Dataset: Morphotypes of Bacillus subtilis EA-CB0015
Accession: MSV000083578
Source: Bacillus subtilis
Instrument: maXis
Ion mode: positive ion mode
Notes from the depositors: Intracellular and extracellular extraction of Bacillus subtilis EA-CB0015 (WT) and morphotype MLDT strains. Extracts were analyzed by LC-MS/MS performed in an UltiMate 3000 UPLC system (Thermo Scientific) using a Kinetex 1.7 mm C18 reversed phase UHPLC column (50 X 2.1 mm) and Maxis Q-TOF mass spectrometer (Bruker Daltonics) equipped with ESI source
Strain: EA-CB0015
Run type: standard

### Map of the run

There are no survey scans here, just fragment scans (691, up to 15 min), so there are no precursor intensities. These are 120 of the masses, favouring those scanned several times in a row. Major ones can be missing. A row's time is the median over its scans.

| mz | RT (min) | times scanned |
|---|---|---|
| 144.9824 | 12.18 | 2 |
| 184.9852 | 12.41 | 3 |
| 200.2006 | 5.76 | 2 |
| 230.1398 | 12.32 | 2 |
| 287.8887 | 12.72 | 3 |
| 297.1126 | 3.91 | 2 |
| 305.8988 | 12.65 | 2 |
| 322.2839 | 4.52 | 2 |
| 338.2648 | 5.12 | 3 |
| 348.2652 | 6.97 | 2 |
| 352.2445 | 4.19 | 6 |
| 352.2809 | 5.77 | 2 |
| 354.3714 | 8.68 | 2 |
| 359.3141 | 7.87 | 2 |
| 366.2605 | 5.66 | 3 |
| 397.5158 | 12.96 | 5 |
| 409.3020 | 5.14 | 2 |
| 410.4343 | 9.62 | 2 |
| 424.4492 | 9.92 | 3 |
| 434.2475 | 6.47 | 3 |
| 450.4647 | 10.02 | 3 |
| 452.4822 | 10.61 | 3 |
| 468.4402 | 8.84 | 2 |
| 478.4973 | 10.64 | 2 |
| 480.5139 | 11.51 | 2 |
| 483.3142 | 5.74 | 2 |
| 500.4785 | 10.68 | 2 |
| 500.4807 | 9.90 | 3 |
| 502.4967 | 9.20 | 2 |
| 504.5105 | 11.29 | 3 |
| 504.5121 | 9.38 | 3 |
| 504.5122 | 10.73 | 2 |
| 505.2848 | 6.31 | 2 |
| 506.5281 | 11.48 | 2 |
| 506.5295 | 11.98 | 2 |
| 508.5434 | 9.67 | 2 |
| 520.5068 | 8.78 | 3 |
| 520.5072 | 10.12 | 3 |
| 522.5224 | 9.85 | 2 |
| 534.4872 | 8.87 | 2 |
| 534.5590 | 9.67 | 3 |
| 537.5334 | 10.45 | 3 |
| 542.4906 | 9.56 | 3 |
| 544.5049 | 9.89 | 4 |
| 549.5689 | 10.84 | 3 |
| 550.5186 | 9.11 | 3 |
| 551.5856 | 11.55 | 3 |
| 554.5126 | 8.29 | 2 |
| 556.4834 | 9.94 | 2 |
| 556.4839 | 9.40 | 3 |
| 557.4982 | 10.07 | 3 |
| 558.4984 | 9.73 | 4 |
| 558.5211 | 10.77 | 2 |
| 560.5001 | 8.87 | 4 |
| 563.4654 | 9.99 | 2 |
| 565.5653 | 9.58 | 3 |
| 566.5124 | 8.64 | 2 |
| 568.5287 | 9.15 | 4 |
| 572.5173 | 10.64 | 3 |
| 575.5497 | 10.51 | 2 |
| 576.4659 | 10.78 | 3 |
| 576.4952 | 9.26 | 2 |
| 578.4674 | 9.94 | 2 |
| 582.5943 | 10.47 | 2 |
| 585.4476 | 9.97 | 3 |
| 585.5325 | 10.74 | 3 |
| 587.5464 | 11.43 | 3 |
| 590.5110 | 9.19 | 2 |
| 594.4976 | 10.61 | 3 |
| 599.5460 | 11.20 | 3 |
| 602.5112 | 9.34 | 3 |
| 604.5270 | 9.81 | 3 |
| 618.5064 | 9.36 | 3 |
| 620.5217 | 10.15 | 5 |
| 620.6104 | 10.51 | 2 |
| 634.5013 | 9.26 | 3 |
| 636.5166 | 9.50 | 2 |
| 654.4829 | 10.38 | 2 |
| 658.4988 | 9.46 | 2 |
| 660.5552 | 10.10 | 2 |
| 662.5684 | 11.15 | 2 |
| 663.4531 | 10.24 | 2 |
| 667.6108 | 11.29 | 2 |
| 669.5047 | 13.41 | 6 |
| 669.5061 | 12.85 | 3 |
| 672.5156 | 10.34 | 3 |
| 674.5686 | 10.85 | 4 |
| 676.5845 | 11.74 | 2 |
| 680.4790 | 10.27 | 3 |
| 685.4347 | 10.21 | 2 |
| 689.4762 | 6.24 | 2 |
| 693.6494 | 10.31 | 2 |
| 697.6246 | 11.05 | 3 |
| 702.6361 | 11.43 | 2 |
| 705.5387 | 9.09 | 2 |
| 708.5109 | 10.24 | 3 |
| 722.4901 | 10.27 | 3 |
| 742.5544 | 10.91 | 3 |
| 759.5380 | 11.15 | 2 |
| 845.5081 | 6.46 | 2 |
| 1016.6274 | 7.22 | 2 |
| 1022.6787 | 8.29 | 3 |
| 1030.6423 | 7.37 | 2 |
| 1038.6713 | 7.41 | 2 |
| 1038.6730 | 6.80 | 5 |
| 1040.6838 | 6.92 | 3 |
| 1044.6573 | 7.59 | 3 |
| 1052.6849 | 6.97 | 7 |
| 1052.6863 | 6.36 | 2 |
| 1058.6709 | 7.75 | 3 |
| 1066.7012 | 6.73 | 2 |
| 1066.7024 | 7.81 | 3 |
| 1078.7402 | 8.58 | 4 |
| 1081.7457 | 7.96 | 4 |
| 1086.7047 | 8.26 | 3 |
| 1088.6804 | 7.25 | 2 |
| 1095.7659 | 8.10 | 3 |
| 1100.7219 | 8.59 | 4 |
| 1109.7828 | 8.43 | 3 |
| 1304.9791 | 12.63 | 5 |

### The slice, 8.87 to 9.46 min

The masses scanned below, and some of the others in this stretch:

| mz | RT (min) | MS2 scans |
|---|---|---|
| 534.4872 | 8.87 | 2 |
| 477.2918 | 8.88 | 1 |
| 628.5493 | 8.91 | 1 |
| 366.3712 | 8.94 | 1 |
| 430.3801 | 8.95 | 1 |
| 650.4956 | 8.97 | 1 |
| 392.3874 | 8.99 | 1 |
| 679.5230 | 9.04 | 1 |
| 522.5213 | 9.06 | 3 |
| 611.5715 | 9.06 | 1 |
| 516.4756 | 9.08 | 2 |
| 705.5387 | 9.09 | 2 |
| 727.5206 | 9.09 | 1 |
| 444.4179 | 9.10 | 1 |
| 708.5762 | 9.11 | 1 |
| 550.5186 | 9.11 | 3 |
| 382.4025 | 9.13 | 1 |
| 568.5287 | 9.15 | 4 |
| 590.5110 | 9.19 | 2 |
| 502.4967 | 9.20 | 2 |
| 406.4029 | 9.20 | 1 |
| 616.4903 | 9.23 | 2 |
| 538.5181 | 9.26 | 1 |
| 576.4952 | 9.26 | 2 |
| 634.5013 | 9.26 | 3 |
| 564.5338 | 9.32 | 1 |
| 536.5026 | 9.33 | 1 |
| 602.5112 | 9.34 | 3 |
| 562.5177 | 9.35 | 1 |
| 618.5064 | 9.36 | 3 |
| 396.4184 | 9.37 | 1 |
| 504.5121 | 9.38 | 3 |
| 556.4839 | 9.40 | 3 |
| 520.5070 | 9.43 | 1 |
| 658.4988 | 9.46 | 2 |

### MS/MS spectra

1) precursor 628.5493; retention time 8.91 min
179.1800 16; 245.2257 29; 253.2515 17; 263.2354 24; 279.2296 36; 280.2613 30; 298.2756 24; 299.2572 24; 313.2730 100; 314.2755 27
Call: Tentative composition C37H74NO6+.
Peaks: 313.2730 = C19H37O3+; 299.2572 = C18H35O3+; 298.2756 = C18H36NO2+; 263.2354 = C18H31O+; 253.2515 = C17H33O+; 245.2257 = C18H29+; 179.1800 = C13H23+

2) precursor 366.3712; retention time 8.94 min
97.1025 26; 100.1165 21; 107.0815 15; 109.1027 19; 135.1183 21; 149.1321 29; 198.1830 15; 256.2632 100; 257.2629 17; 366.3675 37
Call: C24H48NO+; most likely C24H47NO as [M+H]+. No structure assigned. Class: Fatty Acyls. A better scan would help confirm this.
Peaks: 256.2632 = C16H34NO+; 149.1321 = C11H17+; 135.1183 = C10H15+; 109.1027 = C8H13+; 97.1025 = C7H13+

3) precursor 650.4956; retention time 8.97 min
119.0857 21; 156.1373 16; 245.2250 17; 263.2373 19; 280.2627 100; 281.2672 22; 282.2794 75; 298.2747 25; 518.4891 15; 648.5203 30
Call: Low-mass fragments fit 119.0857 C9H11+.

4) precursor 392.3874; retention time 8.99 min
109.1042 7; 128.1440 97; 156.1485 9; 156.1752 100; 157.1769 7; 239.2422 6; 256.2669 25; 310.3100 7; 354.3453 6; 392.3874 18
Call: Tentative composition C26H50NO+.
Peaks: 392.3874 = C26H50NO+ precursor; 310.3100 = C20H40NO+ loss of C6H10; 156.1752 = C10H22N+; 128.1440 = C8H18N+

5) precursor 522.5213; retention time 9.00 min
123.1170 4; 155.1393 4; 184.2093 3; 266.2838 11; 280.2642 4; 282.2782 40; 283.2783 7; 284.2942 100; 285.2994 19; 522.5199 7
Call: Tentative composition C34H68NO2+.
Peaks: 522.5199 = C34H68NO2+ precursor; 284.2942 = C18H38NO+; 282.2782 = C18H36NO+; 266.2838 = C18H36N+

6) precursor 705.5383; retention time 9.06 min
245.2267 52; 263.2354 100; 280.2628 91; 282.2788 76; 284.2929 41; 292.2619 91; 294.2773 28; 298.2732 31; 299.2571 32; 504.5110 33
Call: No confident match or formula.

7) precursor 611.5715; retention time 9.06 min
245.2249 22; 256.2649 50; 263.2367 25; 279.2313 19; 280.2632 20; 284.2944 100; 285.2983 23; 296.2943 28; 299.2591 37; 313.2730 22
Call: Tentative formulas, best first: C37H75N2O4+ 0.52. If C37H75N2O4+: assigned product ions: 313.2730 C19H37O3+, 299.2591 C18H35O3+, 296.2943 C19H38NO+, 284.2944 C18H38NO+, 280.2632 C18H34NO+, 279.2313 C18H31O2+, 263.2367 C18H31O+, 256.2649 C16H34NO+.

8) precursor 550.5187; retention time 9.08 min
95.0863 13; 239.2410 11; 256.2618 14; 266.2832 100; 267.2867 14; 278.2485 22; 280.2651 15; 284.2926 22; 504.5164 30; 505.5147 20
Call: Tentative composition C35H68NO3+.
Peaks: 504.5164 = C34H66NO+ loss of CH2O2; 280.2651 = C18H34NO+; 278.2485 = C18H32NO+; 266.2832 = C18H36N+; 95.0863 = C7H11+

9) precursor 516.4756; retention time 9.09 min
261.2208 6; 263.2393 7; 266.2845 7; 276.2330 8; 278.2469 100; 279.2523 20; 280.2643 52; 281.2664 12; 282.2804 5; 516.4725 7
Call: Tentatively the lipid Cer 34:3;O2 (C34H63NO3, [M+H-H2O]+).
Peaks: 282.2804 = C18H36NO+; 280.2643 = C18H34NO+; 278.2469 = C18H32NO+; 276.2330 = C18H30NO+; 266.2845 = C18H36N+; 263.2393 = C18H31O+; 261.2208 = C18H29O+

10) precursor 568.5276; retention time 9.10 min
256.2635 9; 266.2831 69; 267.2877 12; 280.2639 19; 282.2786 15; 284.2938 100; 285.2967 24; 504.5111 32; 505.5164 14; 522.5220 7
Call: C35H70NO4+; most likely C35H69NO4 as [M+H]+. No structure assigned. Class: Sphingolipids.
Peaks: 522.5220 = C34H68NO2+ loss of CH2O2; 504.5111 = C34H66NO+ loss of CH2O2 + H2O; 284.2938 = C18H38NO+; 282.2786 = C18H36NO+; 280.2639 = C18H34NO+; 266.2831 = C18H36N+; 256.2635 = C16H34NO+

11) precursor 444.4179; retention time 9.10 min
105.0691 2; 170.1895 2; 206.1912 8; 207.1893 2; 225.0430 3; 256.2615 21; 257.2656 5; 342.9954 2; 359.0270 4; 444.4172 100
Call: Low-mass fragments fit 170.1895 C11H24N+.

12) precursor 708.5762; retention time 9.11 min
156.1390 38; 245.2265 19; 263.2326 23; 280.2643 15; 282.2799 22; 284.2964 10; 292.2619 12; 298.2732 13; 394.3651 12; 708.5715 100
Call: Unknown.

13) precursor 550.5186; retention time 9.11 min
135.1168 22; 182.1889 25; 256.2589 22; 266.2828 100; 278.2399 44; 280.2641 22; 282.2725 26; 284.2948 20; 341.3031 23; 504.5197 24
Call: Elutes with scan 10, and together they fit one molecule, C35H69NO4, as [M+H]+ there and [M+H-H2O]+ here. That would make the ion C35H68NO3+.
Peaks: 504.5197 = C34H66NO+ loss of CH2O2; 341.3031 = C21H41O3+; 284.2948 = C18H38NO+; 280.2641 = C18H34NO+; 266.2828 = C18H36N+; 135.1168 = C10H15+

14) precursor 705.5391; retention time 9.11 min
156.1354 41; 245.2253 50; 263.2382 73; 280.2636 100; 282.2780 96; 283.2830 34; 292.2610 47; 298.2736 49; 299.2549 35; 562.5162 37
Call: Unassigned.

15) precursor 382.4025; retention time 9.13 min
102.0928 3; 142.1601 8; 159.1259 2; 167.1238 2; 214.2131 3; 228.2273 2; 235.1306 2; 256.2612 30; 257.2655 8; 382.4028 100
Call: Low-mass fragments fit 142.1601 C9H20N+, 102.0928 C5H12NO+.

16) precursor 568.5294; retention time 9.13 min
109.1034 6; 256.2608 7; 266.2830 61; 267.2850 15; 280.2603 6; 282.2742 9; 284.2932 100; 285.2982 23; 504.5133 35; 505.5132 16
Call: Tentative composition C35H70NO4+. Another ion of the same compound would help confirm this.
Peaks: 504.5133 = C34H66NO+ loss of CH2O2 + H2O; 284.2932 = C18H38NO+; 266.2830 = C18H36N+

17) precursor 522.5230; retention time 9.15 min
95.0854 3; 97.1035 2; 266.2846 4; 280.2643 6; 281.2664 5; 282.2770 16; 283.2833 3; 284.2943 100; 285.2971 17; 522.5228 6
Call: Tentative composition C34H68NO2+.
Peaks: 522.5228 = C34H68NO2+ precursor; 284.2943 = C18H38NO+; 280.2643 = C18H34NO+; 266.2846 = C18H36N+

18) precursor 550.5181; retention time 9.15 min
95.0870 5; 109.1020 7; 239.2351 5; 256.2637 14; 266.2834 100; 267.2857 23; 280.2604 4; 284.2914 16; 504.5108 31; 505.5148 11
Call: Elutes with scan 10, and together they fit one molecule, C35H69NO4, as [M+H]+ there and [M+H-H2O]+ here. So this ion is probably C35H68NO3+.
Peaks: 504.5108 = C34H66NO+ loss of CH2O2; 266.2834 = C18H36N+; 256.2637 = C16H34NO+; 109.1020 = C8H13+; 95.0870 = C7H11+

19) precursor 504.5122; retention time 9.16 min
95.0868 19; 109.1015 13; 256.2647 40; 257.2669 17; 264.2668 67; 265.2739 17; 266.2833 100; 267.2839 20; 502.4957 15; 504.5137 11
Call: C34H66NO+; most likely C34H65NO as [M+H]+. No structure assigned.
Peaks: 504.5137 = C34H66NO+ precursor; 266.2833 = C18H36N+; 256.2647 = C16H34NO+; 109.1015 = C8H13+; 95.0868 = C7H11+
Chance of each structure: N-[(9Z,12Z)-octadeca-9,12-dienyl]hexadecanamide, CCCCCC=CCC=CCCCCCCCCNC(=O)CCCCCCCCCCCCCCC as [M+H]+ 0.21; N-[(E,2S,3R)-3-hydroxyoctadec-4-en-2-yl]hexadecanamide, CCCCCCCCCCCCCC=CC(O)C(C)NC(=O)CCCCCCCCCCCCCCC as [M+H-H2O]+ 0.09; something else 0.70

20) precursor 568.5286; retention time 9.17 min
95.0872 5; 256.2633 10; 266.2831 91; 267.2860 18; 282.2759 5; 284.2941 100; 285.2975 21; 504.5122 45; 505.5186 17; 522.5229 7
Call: C35H70NO4+; most likely C35H69NO4 as [M+H]+. No structure assigned. Class: Sphingolipids.
Peaks: 522.5229 = C34H68NO2+ loss of CH2O2; 504.5122 = C34H66NO+ loss of CH2O2 + H2O; 284.2941 = C18H38NO+; 266.2831 = C18H36N+; 256.2633 = C16H34NO+; 95.0872 = C7H11+

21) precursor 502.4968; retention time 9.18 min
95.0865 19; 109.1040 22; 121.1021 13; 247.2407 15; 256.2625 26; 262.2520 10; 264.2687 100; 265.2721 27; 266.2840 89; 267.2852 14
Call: Tentative formulas, best first: C34H64NO+ 0.74. If C34H64NO+: fragments: 266.2840 C18H36N+, 264.2687 C18H34N+, 262.2520 C18H32N+, 256.2625 C16H34NO+, 247.2407 C18H31+, 121.1021 C9H13+, 95.0865 C7H11+.

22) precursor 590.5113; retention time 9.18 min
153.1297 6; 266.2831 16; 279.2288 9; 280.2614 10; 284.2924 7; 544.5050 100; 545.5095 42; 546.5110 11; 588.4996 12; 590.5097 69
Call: Comes out with scan 10, and together they fit one molecule, C35H69NO4, as [M+H]+ there and [M+Na]+ here. That would make the ion C35H69NNaO4+.
Peaks: 590.5097 = C35H69NNaO4+ precursor; 544.5050 = C34H67NNaO2+ loss of CH2O2; 280.2614 = C16H35NNaO+; 279.2288 = C16H32NaO2+; 266.2831 = C18H36N+

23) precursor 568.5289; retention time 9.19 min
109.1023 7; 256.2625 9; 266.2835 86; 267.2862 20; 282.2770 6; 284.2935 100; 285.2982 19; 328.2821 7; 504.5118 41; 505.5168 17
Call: C35H70NO4+; most likely C35H69NO4 as [M+H]+. No structure assigned. Class: Sphingolipids.
Peaks: 504.5118 = C34H66NO+ loss of CH2O2 + H2O; 284.2935 = C18H38NO+; 266.2835 = C18H36N+; 256.2625 = C16H34NO+; 109.1023 = C8H13+

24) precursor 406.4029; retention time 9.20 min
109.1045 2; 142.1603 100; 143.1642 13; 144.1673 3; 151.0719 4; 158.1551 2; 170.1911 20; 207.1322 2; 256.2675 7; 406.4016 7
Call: Tentative formulas, best first: C27H52NO+ 0.62. The first would be C27H51NO as [M+H]+. If C27H52NO+: assigned ions: 170.1911 C11H24N+, 142.1603 C9H20N+.

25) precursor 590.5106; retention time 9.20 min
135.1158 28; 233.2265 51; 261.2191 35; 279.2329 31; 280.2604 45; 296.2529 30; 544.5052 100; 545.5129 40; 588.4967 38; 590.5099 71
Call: Comes out with scan 10, and the two masses fit one molecule, C35H69NO4, as [M+H]+ there and [M+Na]+ here. That would make the ion C35H69NNaO4+.
Peaks: 590.5099 = C35H69NNaO4+ precursor; 544.5052 = C34H67NNaO2+ loss of CH2O2; 280.2604 = C16H35NNaO+; 279.2329 = C18H31O2+; 261.2191 = C16H30NaO+

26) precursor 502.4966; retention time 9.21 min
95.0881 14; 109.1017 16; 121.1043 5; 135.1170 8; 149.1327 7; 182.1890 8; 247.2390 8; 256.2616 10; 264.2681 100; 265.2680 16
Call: Tentative formulas, best first: C34H64NO+ 0.49. Low-mass fragments fit 109.1017 C8H13+.

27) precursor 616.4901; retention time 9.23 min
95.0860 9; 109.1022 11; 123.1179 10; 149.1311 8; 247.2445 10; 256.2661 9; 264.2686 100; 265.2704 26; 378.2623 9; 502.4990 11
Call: Tentative formulas, best first: C38H66NO5+ 0.31. Low-mass fragments fit 123.1179 C9H15+, 109.1022 C8H13+, 95.0860 C7H11+.

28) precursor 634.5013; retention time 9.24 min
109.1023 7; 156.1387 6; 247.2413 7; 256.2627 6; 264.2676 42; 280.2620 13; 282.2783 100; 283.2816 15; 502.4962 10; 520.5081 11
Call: Tentative formulas, best first: C38H68NO6+ 0.40. Low-mass fragments fit 109.1023 C8H13+.

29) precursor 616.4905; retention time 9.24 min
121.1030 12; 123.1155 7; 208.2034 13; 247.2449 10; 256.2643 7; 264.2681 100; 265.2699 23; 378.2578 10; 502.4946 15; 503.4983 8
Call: Low-mass fragments fit 121.1030 C9H13+.

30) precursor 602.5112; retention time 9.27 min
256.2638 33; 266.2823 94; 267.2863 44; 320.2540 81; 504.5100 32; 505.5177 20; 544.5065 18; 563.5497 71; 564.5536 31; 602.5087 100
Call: Unknown.

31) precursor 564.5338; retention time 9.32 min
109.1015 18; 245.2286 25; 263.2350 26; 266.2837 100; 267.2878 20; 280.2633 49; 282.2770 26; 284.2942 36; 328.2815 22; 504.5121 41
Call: Probably Cer 36:2;O2, C36H69NO3, as [M+H]+.
Peaks: 504.5121 = C34H66NO+ loss of C2H4O2; 284.2942 = C18H38NO+; 280.2633 = C18H34NO+; 266.2837 = C18H36N+; 245.2286 = C18H29+; 109.1015 = C8H13+

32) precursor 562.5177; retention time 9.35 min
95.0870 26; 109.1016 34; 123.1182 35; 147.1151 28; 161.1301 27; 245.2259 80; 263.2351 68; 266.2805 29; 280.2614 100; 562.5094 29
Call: Low-mass fragments fit 123.1182 C9H15+, 109.1016 C8H13+, 95.0870 C7H11+.

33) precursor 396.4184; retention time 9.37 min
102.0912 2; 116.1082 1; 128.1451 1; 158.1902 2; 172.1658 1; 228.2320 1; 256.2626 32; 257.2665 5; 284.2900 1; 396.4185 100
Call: C26H54NO+; most likely C26H53NO as [M+H]+. No structure assigned. Class: Fatty Acyls.
Peaks: 256.2626 = C16H34NO+; 158.1902 = C10H24N+; 102.0912 = C5H12NO+
Chance of each structure for C26H53NO [M+H]+: N-decylhexadecanamide, CCCCCCCCCCCCCCCC(=O)NCCCCCCCCCC 0.48; CCCCCCCCCCNC(=O)CCCCCCCCCCCCC(C)C (in silico) 0.03; something else 0.49

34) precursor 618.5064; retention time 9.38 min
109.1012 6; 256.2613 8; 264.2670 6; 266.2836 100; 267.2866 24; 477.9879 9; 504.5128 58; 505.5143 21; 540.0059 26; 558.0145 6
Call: Tentative formulas, best first: C38H68NO5+ 0.27.

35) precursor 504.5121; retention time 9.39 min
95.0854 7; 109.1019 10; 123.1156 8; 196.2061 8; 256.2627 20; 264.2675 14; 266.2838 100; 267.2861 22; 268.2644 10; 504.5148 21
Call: [M+H]+ of C34H65NO; a weak lead is N-[(9Z,12Z)-octadeca-9,12-dienyl]hexadecanamide, CCCCCC=CCC=CCCCCCCCCNC(=O)CCCCCCCCCCCCCCC or something close to it.
Peaks: 504.5148 = C34H66NO+ precursor; 268.2644 = C17H34NO+; 266.2838 = C18H36N+; 264.2675 = C18H34N+; 256.2627 = C16H34NO+; 196.2061 = C13H26N+; 109.1019 = C8H13+; 95.0854 = C7H11+
Chance of each structure for C34H65NO [M+H]+: N-[(9Z,12Z)-octadeca-9,12-dienyl]hexadecanamide, CCCCCC=CCC=CCCCCCCCCNC(=O)CCCCCCCCCCCCCCC 0.36; something else 0.64

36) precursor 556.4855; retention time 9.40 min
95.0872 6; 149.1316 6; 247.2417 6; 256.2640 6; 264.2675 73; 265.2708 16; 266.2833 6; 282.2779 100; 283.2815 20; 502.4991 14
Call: Low-mass fragments fit 95.0872 C7H11+.

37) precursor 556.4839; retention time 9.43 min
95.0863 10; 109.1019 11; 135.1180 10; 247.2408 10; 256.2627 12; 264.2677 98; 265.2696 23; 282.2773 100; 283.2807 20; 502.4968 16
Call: Low-mass fragments fit 135.1180 C10H15+, 109.1019 C8H13+, 95.0863 C7H11+.

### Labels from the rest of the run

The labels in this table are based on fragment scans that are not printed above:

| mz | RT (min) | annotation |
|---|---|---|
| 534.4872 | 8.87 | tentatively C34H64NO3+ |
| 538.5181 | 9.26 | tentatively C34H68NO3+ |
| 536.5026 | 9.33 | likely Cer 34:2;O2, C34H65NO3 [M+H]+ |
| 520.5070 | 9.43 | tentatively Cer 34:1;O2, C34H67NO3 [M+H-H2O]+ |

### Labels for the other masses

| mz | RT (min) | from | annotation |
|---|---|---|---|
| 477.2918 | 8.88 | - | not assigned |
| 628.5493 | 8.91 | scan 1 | tentatively C37H74NO6+ |
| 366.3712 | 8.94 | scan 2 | probably C24H47NO [M+H]+ |
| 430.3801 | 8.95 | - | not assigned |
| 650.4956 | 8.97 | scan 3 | not assigned |
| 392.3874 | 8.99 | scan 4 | tentatively C26H50NO+ |
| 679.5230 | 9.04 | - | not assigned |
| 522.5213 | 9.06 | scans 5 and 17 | tentatively C34H68NO2+ |
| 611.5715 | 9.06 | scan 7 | not assigned |
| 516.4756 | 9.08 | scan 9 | tentatively Cer 34:3;O2, C34H63NO3 [M+H-H2O]+ |
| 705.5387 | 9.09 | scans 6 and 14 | not assigned |
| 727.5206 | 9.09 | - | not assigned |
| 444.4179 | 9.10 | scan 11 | not assigned |
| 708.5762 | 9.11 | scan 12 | not assigned |
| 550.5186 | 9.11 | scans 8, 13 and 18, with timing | probably [M+H-H2O]+ of the molecule that gives 568.5287 (C35H69NO4) |
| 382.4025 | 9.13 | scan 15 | not assigned |
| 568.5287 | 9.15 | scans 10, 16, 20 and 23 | probably C35H69NO4 [M+H]+ |
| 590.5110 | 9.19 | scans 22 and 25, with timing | probably [M+Na]+ of the molecule that gives 568.5287 (C35H69NO4) |
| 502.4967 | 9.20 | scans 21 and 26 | not assigned |
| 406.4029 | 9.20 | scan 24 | not assigned |
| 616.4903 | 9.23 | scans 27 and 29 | not assigned |
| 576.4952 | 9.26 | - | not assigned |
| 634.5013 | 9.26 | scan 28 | not assigned |
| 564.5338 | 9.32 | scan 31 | likely Cer 36:2;O2, C36H69NO3 [M+H]+ |
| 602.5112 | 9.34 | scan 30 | not assigned |
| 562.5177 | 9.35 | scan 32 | not assigned |
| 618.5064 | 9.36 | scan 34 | not assigned |
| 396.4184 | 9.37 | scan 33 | probably C26H53NO [M+H]+ |
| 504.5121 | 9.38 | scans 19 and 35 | tentatively N-[(9Z,12Z)-octadeca-9,12-dienyl]hexadecanamide or an isomer, C34H65NO [M+H]+ |
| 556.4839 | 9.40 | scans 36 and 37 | not assigned |
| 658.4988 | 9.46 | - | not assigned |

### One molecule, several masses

- At 9.15 min, 3 masses probably come from one molecule, C35H69NO4: 568.5287 [M+H]+, 590.5110 [M+Na]+ and 550.5186 [M+H-H2O]+.